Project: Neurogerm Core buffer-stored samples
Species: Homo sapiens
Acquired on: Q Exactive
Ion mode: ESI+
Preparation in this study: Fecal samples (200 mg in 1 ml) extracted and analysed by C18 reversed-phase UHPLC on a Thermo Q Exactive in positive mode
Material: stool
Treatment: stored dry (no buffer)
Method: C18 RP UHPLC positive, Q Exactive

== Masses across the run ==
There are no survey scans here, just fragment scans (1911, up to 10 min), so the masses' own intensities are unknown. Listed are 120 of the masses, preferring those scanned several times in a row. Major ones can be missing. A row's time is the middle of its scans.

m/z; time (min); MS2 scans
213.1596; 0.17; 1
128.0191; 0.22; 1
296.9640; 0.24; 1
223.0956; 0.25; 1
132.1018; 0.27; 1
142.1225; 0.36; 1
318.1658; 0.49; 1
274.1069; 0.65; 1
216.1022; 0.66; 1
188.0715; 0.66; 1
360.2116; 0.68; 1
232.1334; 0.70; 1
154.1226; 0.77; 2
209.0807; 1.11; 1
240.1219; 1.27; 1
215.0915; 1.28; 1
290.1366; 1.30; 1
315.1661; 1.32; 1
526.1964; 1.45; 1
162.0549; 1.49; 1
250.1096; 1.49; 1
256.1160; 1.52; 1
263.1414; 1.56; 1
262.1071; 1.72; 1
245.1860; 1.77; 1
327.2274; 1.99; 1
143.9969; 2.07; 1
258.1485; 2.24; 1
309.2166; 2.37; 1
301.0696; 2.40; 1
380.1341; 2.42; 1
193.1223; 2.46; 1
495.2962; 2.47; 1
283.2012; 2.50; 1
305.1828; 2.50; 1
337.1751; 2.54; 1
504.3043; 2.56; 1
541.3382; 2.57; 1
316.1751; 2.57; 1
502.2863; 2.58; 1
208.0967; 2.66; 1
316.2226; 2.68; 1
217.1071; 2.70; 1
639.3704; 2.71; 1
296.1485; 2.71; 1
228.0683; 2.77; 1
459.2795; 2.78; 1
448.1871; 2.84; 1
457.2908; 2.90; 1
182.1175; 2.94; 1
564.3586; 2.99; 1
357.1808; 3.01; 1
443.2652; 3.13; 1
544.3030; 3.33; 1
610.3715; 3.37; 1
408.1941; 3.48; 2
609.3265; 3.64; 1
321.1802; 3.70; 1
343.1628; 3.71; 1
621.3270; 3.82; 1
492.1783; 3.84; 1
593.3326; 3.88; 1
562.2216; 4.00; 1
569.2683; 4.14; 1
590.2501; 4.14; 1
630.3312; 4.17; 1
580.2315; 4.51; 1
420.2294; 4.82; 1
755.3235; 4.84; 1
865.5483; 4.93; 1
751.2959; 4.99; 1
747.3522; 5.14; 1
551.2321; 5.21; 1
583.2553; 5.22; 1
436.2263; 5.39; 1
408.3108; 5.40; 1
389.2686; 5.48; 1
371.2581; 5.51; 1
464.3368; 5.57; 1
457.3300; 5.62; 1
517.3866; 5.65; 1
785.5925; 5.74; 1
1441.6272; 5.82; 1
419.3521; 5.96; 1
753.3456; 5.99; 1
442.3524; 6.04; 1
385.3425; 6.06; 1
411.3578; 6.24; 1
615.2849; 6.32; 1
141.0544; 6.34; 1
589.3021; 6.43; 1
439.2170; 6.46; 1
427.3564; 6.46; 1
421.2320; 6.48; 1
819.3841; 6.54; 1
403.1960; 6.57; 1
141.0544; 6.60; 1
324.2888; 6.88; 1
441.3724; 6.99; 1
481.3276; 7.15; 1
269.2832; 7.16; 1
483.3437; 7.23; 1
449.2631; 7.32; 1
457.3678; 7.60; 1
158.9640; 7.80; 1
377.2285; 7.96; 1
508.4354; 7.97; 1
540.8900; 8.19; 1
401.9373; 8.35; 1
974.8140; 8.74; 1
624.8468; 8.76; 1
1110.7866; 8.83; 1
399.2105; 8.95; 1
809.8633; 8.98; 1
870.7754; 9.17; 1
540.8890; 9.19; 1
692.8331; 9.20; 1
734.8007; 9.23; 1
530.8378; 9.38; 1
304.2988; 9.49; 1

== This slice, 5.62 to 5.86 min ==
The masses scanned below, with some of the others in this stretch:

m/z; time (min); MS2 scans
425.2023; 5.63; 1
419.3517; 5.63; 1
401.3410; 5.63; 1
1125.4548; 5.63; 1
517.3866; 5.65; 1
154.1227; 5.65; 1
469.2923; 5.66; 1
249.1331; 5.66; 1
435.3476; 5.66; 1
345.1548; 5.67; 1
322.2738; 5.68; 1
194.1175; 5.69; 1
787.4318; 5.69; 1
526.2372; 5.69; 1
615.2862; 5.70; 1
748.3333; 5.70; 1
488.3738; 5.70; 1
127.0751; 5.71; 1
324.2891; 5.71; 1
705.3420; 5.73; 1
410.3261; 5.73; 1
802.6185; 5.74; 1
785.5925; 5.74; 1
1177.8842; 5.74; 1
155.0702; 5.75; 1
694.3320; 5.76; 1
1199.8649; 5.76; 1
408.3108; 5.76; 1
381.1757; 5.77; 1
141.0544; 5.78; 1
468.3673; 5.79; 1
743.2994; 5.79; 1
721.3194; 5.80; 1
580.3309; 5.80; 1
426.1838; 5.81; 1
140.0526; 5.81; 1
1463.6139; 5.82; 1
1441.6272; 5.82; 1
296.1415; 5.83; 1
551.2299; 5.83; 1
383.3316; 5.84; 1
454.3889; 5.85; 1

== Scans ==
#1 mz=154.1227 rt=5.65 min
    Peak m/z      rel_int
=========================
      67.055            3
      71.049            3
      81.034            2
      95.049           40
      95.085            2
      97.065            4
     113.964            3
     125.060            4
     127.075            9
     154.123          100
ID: Composition C9H16NO+; not identified further.
Peaks:
  67.055 = C5H7+ (loss of C4H9NO)
  71.049 = C4H7O+ (loss of C5H9N)
  81.034 = C5H5O+ (loss of C4H11N)
  95.049 = C6H7O+ (loss of C3H9N)
  95.085 = C7H11+ (loss of C2H5NO)
  97.065 = C6H9O+ (loss of C3H7N)
  154.123 = C9H16NO+ precursor

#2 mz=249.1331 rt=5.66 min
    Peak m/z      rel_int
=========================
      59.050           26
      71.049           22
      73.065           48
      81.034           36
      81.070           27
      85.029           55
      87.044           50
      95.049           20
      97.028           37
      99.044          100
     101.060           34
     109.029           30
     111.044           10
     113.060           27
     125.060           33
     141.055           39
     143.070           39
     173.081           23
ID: Composition C11H21O6+; not identified further.
Peaks:
  59.050 = C3H7O+
  71.049 = C4H7O+
  73.065 = C4H9O+
  81.034 = C5H5O+
  81.070 = C6H9+
  85.029 = C4H5O2+
  87.044 = C4H7O2+
  95.049 = C6H7O+
  97.028 = C5H5O2+
  99.044 = C5H7O2+
  101.060 = C5H9O2+
  109.029 = C6H5O2+
  111.044 = C6H7O2+
  113.060 = C6H9O2+
  125.060 = C7H9O2+
  143.070 = C7H11O3+
  173.081 = C8H13O4+ (loss of C3H8O2)

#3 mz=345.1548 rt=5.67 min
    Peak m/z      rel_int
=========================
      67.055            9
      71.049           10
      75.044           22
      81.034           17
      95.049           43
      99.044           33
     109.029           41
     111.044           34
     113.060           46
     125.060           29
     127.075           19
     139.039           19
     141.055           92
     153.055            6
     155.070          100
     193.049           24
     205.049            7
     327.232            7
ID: Composition C16H25O8+; not identified further.
Peaks:
  67.055 = C5H7+
  71.049 = C4H7O+
  75.044 = C3H7O2+
  81.034 = C5H5O+
  95.049 = C6H7O+
  99.044 = C5H7O2+
  109.029 = C6H5O2+
  111.044 = C6H7O2+
  113.060 = C6H9O2+
  125.060 = C7H9O2+
  127.075 = C7H11O2+
  139.039 = C7H7O3+
  141.055 = C7H9O3+
  153.055 = C8H9O3+
  155.070 = C8H11O3+

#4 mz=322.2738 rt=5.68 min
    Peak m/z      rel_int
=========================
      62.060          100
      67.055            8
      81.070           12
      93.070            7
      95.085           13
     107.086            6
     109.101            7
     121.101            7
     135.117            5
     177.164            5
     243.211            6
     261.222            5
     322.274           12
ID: Tentatively the lipid NAE 18:3 (C20H35NO2, [M+H]+).
Peaks:
  62.060 = C2H8NO+
  67.055 = C5H7+
  81.070 = C6H9+
  93.070 = C7H9+
  95.085 = C7H11+
  107.086 = C8H11+
  109.101 = C8H13+
  121.101 = C9H13+
  135.117 = C10H15+
  177.164 = C13H21+
  243.211 = C18H27+
  261.222 = C18H29O+ (loss of C2H7NO)
  322.274 = C20H36NO2+ precursor

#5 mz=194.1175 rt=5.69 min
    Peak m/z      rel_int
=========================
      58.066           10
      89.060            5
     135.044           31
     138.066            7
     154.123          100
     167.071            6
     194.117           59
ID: Composition C11H16NO2+; not identified further.
Peaks:
  58.066 = C3H8N+
  135.044 = C8H7O2+ (loss of C3H9N)
  194.117 = C11H16NO2+ precursor

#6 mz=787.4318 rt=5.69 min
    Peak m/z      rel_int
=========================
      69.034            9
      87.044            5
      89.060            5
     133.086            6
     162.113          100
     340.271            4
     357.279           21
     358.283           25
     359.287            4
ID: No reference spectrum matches. No formula scored well. By mass alone: 162.113 C7H16NO3+, 133.086 C6H13O3+, 89.060 C4H9O2+, 69.034 C4H5O+.

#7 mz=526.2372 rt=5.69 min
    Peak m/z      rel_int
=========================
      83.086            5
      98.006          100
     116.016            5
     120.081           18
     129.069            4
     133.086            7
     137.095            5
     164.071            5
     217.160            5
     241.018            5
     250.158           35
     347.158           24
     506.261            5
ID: Likely formula C28H35N3O5S ([M+H]+, ion C28H36N3O5S+).
Structure candidates for C28H35N3O5S [M+H]+, most likely first:
  CC(C)(C)OC(=O)NC(Cc1ccccc1)CC(O)C(Cc1ccccc1)NC(=O)OCc1cncs1: 0.39
  CC(C)COC(=O)NC(Cc1ccccc1)CC(O)C(Cc1ccccc1)NC(=O)OCc1cncs1: 0.07
  other: 0.54
Peaks:
  83.086 = C6H11+
  98.006 = C4H4NS+
  116.016 = C4H6NOS+
  120.081 = C8H10N+
  129.069 = C10H9+
  164.071 = C9H10NO2+
  347.158 = C22H23N2S+

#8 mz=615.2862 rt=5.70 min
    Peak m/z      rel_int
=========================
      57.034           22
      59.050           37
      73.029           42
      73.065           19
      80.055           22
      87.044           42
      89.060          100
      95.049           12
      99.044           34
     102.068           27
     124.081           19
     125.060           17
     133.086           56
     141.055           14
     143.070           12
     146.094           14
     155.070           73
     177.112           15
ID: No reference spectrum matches. Ranked ion formulas (unconfirmed): C26H47O16+, score 0.85. The first would be C26H46O16 as [M+H]+. Under C26H47O16+: assigned product ions: 177.112 C8H17O4+, 155.070 C8H11O3+, 143.070 C7H11O3+, 141.055 C7H9O3+, 133.086 C6H13O3+, 125.060 C7H9O2+, 99.044 C5H7O2+, 95.049 C6H7O+, 89.060 C4H9O2+, 87.044 C4H7O2+, 73.065 C4H9O+, 73.029 C3H5O2+, 59.050 C3H7O+, 57.034 C3H5O+.

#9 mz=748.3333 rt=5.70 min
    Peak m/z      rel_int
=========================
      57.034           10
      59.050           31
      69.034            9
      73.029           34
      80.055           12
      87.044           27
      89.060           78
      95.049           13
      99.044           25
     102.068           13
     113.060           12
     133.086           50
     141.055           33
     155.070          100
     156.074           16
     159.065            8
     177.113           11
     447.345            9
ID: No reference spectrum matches. Ranked ion formulas (unconfirmed): C41H50NO12+, score 0.36. By mass alone: 155.070 C8H11O3+, 141.055 C7H9O3+, 113.060 C6H9O2+, 99.044 C5H7O2+, 95.049 C6H7O+, 89.060 C4H9O2+, 87.044 C4H7O2+, 73.029 C3H5O2+, 69.034 C4H5O+, 59.050 C3H7O+, 57.034 C3H5O+. Often a marker: 89.060 (polyethylene glycol unit); isomers are possible.

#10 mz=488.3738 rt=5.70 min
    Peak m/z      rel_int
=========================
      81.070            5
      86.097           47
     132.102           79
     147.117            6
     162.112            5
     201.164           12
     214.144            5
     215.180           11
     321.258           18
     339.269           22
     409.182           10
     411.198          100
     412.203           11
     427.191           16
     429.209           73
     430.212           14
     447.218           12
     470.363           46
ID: Likely formula C30H49NO4 ([M+H]+, ion C30H50NO4+). Some main peaks are unassigned, so the spectrum may be mixed.

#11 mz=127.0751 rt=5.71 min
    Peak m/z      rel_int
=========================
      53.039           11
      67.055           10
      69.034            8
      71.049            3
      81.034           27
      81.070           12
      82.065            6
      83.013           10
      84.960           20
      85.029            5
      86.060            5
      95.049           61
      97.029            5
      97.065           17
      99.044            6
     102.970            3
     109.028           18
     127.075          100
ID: Composition C7H11O2+; not identified further. Possibly formed in the source.
Peaks:
  53.039 = C4H5+ (loss of C3H6O2)
  67.055 = C5H7+ (loss of C2H4O2)
  69.034 = C4H5O+ (loss of C3H6O)
  71.049 = C4H7O+ (loss of C3H4O)
  81.034 = C5H5O+ (loss of C2H6O)
  81.070 = C6H9+ (loss of CH2O2)
  83.013 = C4H3O2+ (loss of C3H8)
  85.029 = C4H5O2+ (loss of C3H6)
  95.049 = C6H7O+ (loss of CH4O)
  97.029 = C5H5O2+ (loss of C2H6)
  97.065 = C6H9O+ (loss of CH2O)
  99.044 = C5H7O2+ (loss of C2H4)
  127.075 = C7H11O2+ precursor

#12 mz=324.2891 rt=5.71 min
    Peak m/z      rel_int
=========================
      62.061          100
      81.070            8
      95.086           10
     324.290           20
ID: Lipid NAE 18:2 (C20H37NO2, [M+H]+); chains and positions are not fixed.
Peaks:
  62.061 = C2H8NO+
  81.070 = C6H9+
  95.086 = C7H11+
  324.290 = C20H38NO2+ precursor

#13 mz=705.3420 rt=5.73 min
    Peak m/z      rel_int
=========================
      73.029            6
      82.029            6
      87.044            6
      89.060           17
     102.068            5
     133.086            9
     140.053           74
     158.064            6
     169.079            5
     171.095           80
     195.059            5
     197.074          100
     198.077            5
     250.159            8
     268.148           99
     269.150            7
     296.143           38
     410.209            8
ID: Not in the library, but it fragments like Ritonavir (CC(C)c1nc(CN(C)C(=O)NC(C(=O)NC(Cc2ccccc2)CC(O)C(Cc2ccccc2)NC(=O)OCc2cncs2)C(C)C)cs1) offset by -15.9772 = +O -S. 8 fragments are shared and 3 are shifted. Likely C37H48N6O6S, observed as [M+H]+. The link is tentative.
Peaks:
  82.029 = C4H4NO+
  140.053 = C7H10NS+
  169.079 = C8H13N2S+
  171.095 = C8H15N2S+
  197.074 = C9H13N2OS+
  268.148 = C13H22N3OS+

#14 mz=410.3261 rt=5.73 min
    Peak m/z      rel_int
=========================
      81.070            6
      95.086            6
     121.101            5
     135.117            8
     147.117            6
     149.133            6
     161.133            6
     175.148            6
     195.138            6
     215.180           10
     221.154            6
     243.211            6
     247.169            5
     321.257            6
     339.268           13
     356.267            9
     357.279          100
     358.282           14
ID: Deoxycholic acid, C24H40O4, [M+NH4]+, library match (level 2). SMILES CC(CCC(=O)O)C1CCC2C3CCC4CC(O)CCC4(C)C3CC(O)C12C Could also be ChenoDeoxyCholic acid (CC(CCC(=O)O)C1CCC2C3C(O)CC4CC(O)CCC4(C)C3CCC12C). Belongs to Lipids and lipid-like molecules / Steroids and steroid derivatives.
Peaks:
  81.070 = C6H9+
  95.086 = C7H11+
  121.101 = C9H13+
  135.117 = C10H15+
  147.117 = C11H15+
  149.133 = C11H17+
  161.133 = C12H17+
  175.148 = C13H19+
  195.138 = C12H19O2+
  215.180 = C16H23+
  221.154 = C14H21O2+
  321.257 = C24H33+
  339.268 = C24H35O+
  357.279 = C24H37O2+ (loss of 2 H2O + NH3)

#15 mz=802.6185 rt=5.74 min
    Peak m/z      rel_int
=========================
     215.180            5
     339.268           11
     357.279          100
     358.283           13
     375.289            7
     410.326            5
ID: Elutes with scan 14, and together they fit one molecule, C24H40O4, as [M+NH4]+ there and [2M+NH4]+ here. The ion is then C48H84NO8+.
Peaks:
  215.180 = C16H23+
  339.268 = C24H35O+
  357.279 = C24H37O2+
  375.289 = C24H39O3+
  410.326 = C24H44NO4+

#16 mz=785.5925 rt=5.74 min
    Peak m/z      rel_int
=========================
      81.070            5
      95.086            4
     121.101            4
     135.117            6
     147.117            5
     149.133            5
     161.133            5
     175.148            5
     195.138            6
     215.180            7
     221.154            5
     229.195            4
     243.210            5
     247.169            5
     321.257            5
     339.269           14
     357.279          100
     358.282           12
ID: Comes out with scan 14, and the two masses fit one molecule, C24H40O4, as [M+NH4]+ there and [2M+H]+ here. That would make the ion C48H81O8+.
Peaks:
  81.070 = C6H9+
  95.086 = C7H11+
  121.101 = C9H13+
  135.117 = C10H15+
  147.117 = C11H15+
  149.133 = C11H17+
  161.133 = C12H17+
  175.148 = C13H19+
  195.138 = C12H19O2+
  215.180 = C16H23+
  221.154 = C14H21O2+
  229.195 = C17H25+
  243.210 = C18H27+
  247.169 = C16H23O2+
  321.257 = C24H33+
  339.269 = C24H35O+
  357.279 = C24H37O2+

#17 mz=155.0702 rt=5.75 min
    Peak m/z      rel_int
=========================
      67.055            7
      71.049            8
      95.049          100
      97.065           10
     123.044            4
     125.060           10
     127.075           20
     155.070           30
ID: Composition C8H11O3+; not identified further.
Peaks:
  67.055 = C5H7+ (loss of C3H4O3)
  71.049 = C4H7O+ (loss of C4H4O2)
  95.049 = C6H7O+ (loss of C2H4O2)
  97.065 = C6H9O+ (loss of C2H2O2)
  123.044 = C7H7O2+ (loss of CH4O)
  125.060 = C7H9O2+ (loss of CH2O)
  127.075 = C7H11O2+ (loss of CO)
  155.070 = C8H11O3+ precursor

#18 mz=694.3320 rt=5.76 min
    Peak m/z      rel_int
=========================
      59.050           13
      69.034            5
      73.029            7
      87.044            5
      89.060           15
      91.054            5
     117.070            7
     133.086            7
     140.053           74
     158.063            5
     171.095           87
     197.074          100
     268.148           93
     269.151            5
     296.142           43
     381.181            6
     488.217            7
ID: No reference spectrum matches. No formula scored well. By mass alone: 133.086 C6H13O3+, 117.070 C9H9+, 91.054 C7H7+, 89.060 C4H9O2+, 87.044 C4H7O2+, 73.029 C3H5O2+, 59.050 C3H7O+.

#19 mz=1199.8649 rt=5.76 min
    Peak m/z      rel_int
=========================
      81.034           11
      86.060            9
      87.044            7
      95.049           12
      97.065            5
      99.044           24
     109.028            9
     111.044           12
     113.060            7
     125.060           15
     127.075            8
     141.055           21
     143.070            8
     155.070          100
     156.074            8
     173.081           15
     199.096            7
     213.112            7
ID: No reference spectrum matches. No formula scored well. By mass alone: 155.070 C8H11O3+, 143.070 C7H11O3+, 141.055 C7H9O3+, 127.075 C7H11O2+, 125.060 C7H9O2+, 113.060 C6H9O2+, 109.028 C6H5O2+, 99.044 C5H7O2+, 97.065 C6H9O+, 95.049 C6H7O+, 87.044 C4H7O2+, 86.060 C4H8NO+, 81.034 C5H5O+.

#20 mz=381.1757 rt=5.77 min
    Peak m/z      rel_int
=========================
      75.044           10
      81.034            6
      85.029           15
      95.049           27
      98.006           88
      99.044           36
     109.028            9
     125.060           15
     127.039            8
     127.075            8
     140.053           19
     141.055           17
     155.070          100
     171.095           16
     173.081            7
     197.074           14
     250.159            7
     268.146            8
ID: Composition C16H29O10+; not identified further.
Peaks:
  75.044 = C3H7O2+
  81.034 = C5H5O+
  85.029 = C4H5O2+
  95.049 = C6H7O+
  99.044 = C5H7O2+
  109.028 = C6H5O2+
  125.060 = C7H9O2+
  127.039 = C6H7O3+
  127.075 = C7H11O2+
  141.055 = C7H9O3+
  155.070 = C8H11O3+
  173.081 = C8H13O4+

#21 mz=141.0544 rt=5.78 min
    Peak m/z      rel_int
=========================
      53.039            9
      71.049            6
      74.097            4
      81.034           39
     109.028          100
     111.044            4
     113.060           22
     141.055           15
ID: Level 3: related to the [M+H]+ ion of 2,3,4-Trihydroxybenzaldehyde, O=Cc1ccc(O)c(O)c1O, with +H2 -O (-13.9793 Da). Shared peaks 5, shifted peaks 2. So [M+H]+ of C7H8O3. Probably a carbonyl reduced to CH2; the site is not known. The formula is firmer than the structure.
Peaks:
  53.039 = C4H5+ (loss of C3H4O3)
  81.034 = C5H5O+ (loss of C2H4O2)
  109.028 = C6H5O2+ (loss of CH4O)
  113.060 = C6H9O2+ (loss of CO)
  141.055 = C7H9O3+ precursor

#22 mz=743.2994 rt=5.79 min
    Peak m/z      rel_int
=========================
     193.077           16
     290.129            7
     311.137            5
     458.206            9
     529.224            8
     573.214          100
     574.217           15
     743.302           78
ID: Comes out with scan 13, and the two masses fit one molecule, C37H48N6O6S, as [M+H]+ there and [M+K]+ here. Going by this scan only: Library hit: Ritonavir; C37H48N6O5S2; [M+Na]+; CC(C)c1nc(CN(C)C(=O)NC(C(=O)NC(Cc2ccccc2)CC(O)C(Cc2ccccc2)NC(=O)OCc2cncs2)C(C)C)cs1. Class: Carboxylic acids and derivatives.

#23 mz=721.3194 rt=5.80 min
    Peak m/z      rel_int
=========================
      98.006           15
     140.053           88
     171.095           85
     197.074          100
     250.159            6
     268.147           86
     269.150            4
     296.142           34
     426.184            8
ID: Elutes with scan 22, and together they fit one molecule, C37H48N6O5S2, as [M+Na]+ there and [M+H]+ here. Level 2: Ritonavir | C37H48N6O5S2 | [M+H]+ | CC(C)c1nc(CN(C)C(=O)NC(C(=O)NC(Cc2ccccc2)CC(O)C(Cc2ccccc2)NC(=O)OCc2cncs2)C(C)C)cs1. (Carboxylic acids and derivatives).
Peaks:
  98.006 = C4H4NS+
  140.053 = C7H10NS+
  171.095 = C8H15N2S+
  197.074 = C9H13N2OS+
  268.147 = C13H22N3OS+

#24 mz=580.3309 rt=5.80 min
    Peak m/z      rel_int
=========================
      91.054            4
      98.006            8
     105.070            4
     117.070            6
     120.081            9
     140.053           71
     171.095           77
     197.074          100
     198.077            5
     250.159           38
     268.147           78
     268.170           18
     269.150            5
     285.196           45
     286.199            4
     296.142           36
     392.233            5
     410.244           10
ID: Tentatively CC(C)c1nc(CN(C)C(=O)NC(C(=O)NC(Cc2ccccc2)CC(O)C(N)Cc2ccccc2)C(C)C)cs1 or a related isomer (C32H45N5O3S, [M+H]+). Likely class: Carboxylic acids and derivatives.
Structure candidates for C32H45N5O3S [M+H]+, most likely first:
  CC(C)c1nc(CN(C)C(=O)NC(C(=O)NC(Cc2ccccc2)CC(O)C(N)Cc2ccccc2)C(C)C)cs1: 0.39
  CC(C)c1nc(CN(C)C(=O)NC(C(=O)NC(Cc2ccccc2)C(O)CC(N)Cc2ccccc2)C(C)C)cs1: 0.16
  other: 0.45
Peaks:
  91.054 = C7H7+
  98.006 = C4H4NS+
  105.070 = C8H9+
  117.070 = C9H9+
  120.081 = C8H10N+
  140.053 = C7H10NS+
  171.095 = C8H15N2S+
  197.074 = C9H13N2OS+
  268.147 = C13H22N3OS+
  268.170 = C18H22NO+
  285.196 = C18H25N2O+
  392.233 = C24H30N3O2+
  410.244 = C24H32N3O3+

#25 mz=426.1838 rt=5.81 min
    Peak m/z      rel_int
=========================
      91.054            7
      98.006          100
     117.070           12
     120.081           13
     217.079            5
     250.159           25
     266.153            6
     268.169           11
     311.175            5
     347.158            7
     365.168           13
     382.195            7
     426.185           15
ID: Likely formula C23H27N3O3S ([M+H]+, ion C23H28N3O3S+). Likely class: Benzene and substituted derivatives.
Structure candidates for C23H27N3O3S [M+H]+, most likely first:
  NC(Cc1ccccc1)CC(O)C(Cc1ccccc1)NC(=O)OCc1cncs1: 0.28
  NC(Cc1ccccc1)C(O)CC(Cc1ccccc1)NC(=O)OCc1cncs1: 0.21
  other: 0.51
Peaks:
  91.054 = C7H7+
  98.006 = C4H4NS+
  117.070 = C9H9+
  120.081 = C8H10N+
  217.079 = C12H13N2S+
  311.175 = C19H23N2O2+
  347.158 = C22H23N2S+ (loss of CH5NO3)
  365.168 = C22H25N2OS+ (loss of CH3NO2)
  382.195 = C22H28N3OS+ (loss of CO2)
  426.185 = C23H28N3O3S+ precursor

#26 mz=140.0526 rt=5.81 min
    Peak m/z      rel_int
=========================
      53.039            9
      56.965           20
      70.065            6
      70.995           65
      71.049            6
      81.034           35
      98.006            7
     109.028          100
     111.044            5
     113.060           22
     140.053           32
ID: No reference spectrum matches. No formula scored well. By mass alone: 53.039 C4H5+.

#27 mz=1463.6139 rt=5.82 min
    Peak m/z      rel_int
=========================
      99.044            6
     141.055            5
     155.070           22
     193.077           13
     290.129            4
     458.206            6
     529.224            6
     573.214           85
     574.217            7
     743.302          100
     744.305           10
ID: Appears at about the same time as scan 22, and together they fit one molecule, C37H48N6O5S2, as [M+Na]+ there and [2M+Na]+ here. Without that clue: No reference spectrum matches. No formula scored well. By mass alone: 155.070 C8H11O3+, 141.055 C7H9O3+, 99.044 C5H7O2+.

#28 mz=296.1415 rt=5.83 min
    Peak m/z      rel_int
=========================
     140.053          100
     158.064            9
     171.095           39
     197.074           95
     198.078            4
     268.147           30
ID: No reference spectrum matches. Ranked ion formulas (unconfirmed): C14H22N3O2S+, score 0.18. Mass differences fit CO to 268.147.

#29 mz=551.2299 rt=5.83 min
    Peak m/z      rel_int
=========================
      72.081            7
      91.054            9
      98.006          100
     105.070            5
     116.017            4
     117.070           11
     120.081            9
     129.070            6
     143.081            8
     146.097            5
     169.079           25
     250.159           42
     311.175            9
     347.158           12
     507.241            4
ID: Tentatively CC(C)C1NC(=O)N(C(Cc2ccccc2)CC(O)C(Cc2ccccc2)NC(=O)OCc2cncs2)C1=O or a related isomer (C29H34N4O5S, [M+H]+).
Structure candidates for C29H34N4O5S [M+H]+, most likely first:
  CC(C)C1NC(=O)N(C(Cc2ccccc2)CC(O)C(Cc2ccccc2)NC(=O)OCc2cncs2)C1=O: 0.43
  CC(C)C1NC(=O)N(C(Cc2ccccc2)CC(O)C(Cc2ccccc2)N(Cc2cncs2)C(=O)O)C1=O: 0.03
  other: 0.54
Peaks:
  72.081 = C4H10N+
  91.054 = C7H7+
  98.006 = C4H4NS+
  105.070 = C8H9+
  116.017 = C4H6NOS+
  117.070 = C9H9+
  120.081 = C8H10N+
  129.070 = C10H9+
  143.081 = C6H11N2O2+
  146.097 = C10H12N+
  169.079 = C8H13N2S+
  347.158 = C22H23N2S+
  507.241 = C28H35N4O3S+ (loss of CO2)

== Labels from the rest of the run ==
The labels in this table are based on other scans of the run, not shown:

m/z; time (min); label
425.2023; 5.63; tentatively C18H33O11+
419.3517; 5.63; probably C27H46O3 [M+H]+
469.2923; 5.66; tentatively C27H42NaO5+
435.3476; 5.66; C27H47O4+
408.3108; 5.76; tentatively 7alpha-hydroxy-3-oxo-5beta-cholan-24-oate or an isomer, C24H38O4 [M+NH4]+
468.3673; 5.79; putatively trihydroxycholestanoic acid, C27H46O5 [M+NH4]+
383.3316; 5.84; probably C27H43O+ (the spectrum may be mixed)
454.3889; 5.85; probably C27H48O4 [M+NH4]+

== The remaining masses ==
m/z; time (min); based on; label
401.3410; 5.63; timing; probably [M+H-H2O]+ of the molecule that gives 419.3517 (C27H46O3)
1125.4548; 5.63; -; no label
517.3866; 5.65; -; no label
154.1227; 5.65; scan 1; C9H16NO+
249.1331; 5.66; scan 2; C11H21O6+
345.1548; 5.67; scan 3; C16H25O8+
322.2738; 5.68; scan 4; tentatively NAE 18:3, C20H35NO2 [M+H]+
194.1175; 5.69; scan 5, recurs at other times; C11H16NO2+ (perhaps background, or a peak's tail)
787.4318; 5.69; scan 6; no label
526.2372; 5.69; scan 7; probably C28H35N3O5S [M+H]+
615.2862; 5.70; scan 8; no label
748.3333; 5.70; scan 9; no label
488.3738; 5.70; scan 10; probably C30H49NO4 [M+H]+ (the spectrum may be mixed)
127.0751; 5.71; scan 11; C7H11O2+
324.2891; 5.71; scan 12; NAE 18:2, C20H37NO2 [M+H]+
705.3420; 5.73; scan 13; probably C37H48N6O6S [M+H]+
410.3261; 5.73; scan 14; putatively Deoxycholic acid or an isomer, C24H40O4 [M+NH4]+
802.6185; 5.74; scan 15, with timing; probably [2M+NH4]+ of the molecule that gives 410.3261 (putatively Deoxycholic acid or an isomer)
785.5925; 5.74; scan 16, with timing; probably [2M+H]+ of the molecule that gives 410.3261 (putatively Deoxycholic acid or an isomer)
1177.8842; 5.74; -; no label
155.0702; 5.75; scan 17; C8H11O3+
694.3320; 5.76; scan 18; no label
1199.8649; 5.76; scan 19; no label
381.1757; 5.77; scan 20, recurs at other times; C16H29O10+ (perhaps background, or a peak's tail)
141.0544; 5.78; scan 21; probably C7H8O3 [M+H]+
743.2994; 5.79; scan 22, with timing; probably [M+Na]+ of the molecule that gives 721.3194 (putatively Ritonavir)
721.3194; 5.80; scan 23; putatively Ritonavir, C37H48N6O5S2 [M+H]+
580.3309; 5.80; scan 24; tentatively CC(C)c1nc(CN(C)C(=O)NC(C(=O)NC(Cc2ccccc2)CC(O)C(N)Cc2ccccc2)C(C)C)cs1 or an isomer, C32H45N5O3S [M+H]+
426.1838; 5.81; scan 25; probably C23H27N3O3S [M+H]+
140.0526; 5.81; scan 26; no label
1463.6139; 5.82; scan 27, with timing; probably [2M+Na]+ of the molecule that gives 721.3194 (putatively Ritonavir)
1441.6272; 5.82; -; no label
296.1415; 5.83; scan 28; no label
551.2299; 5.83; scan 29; tentatively CC(C)C1NC(=O)N(C(Cc2ccccc2)CC(O)C(Cc2ccccc2)NC(=O)OCc2cncs2)C1=O or an isomer, C29H34N4O5S [M+H]+

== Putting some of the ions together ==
- At 5.63 min, 2 masses probably come from one molecule, C27H46O3: 419.3517 [M+H]+ and 401.3410 [M+H-H2O]+.
- At 5.73 min, 3 masses probably come from one molecule, putatively Deoxycholic acid or an isomer (C24H40O4): 410.3261 [M+NH4]+, 785.5925 [2M+H]+ and 802.6185 [2M+NH4]+.
- At 5.80 min, 3 masses probably come from one molecule, putatively Ritonavir (C37H48N6O5S2): 721.3194 [M+H]+, 743.2994 [M+Na]+ and 1463.6139 [2M+Na]+.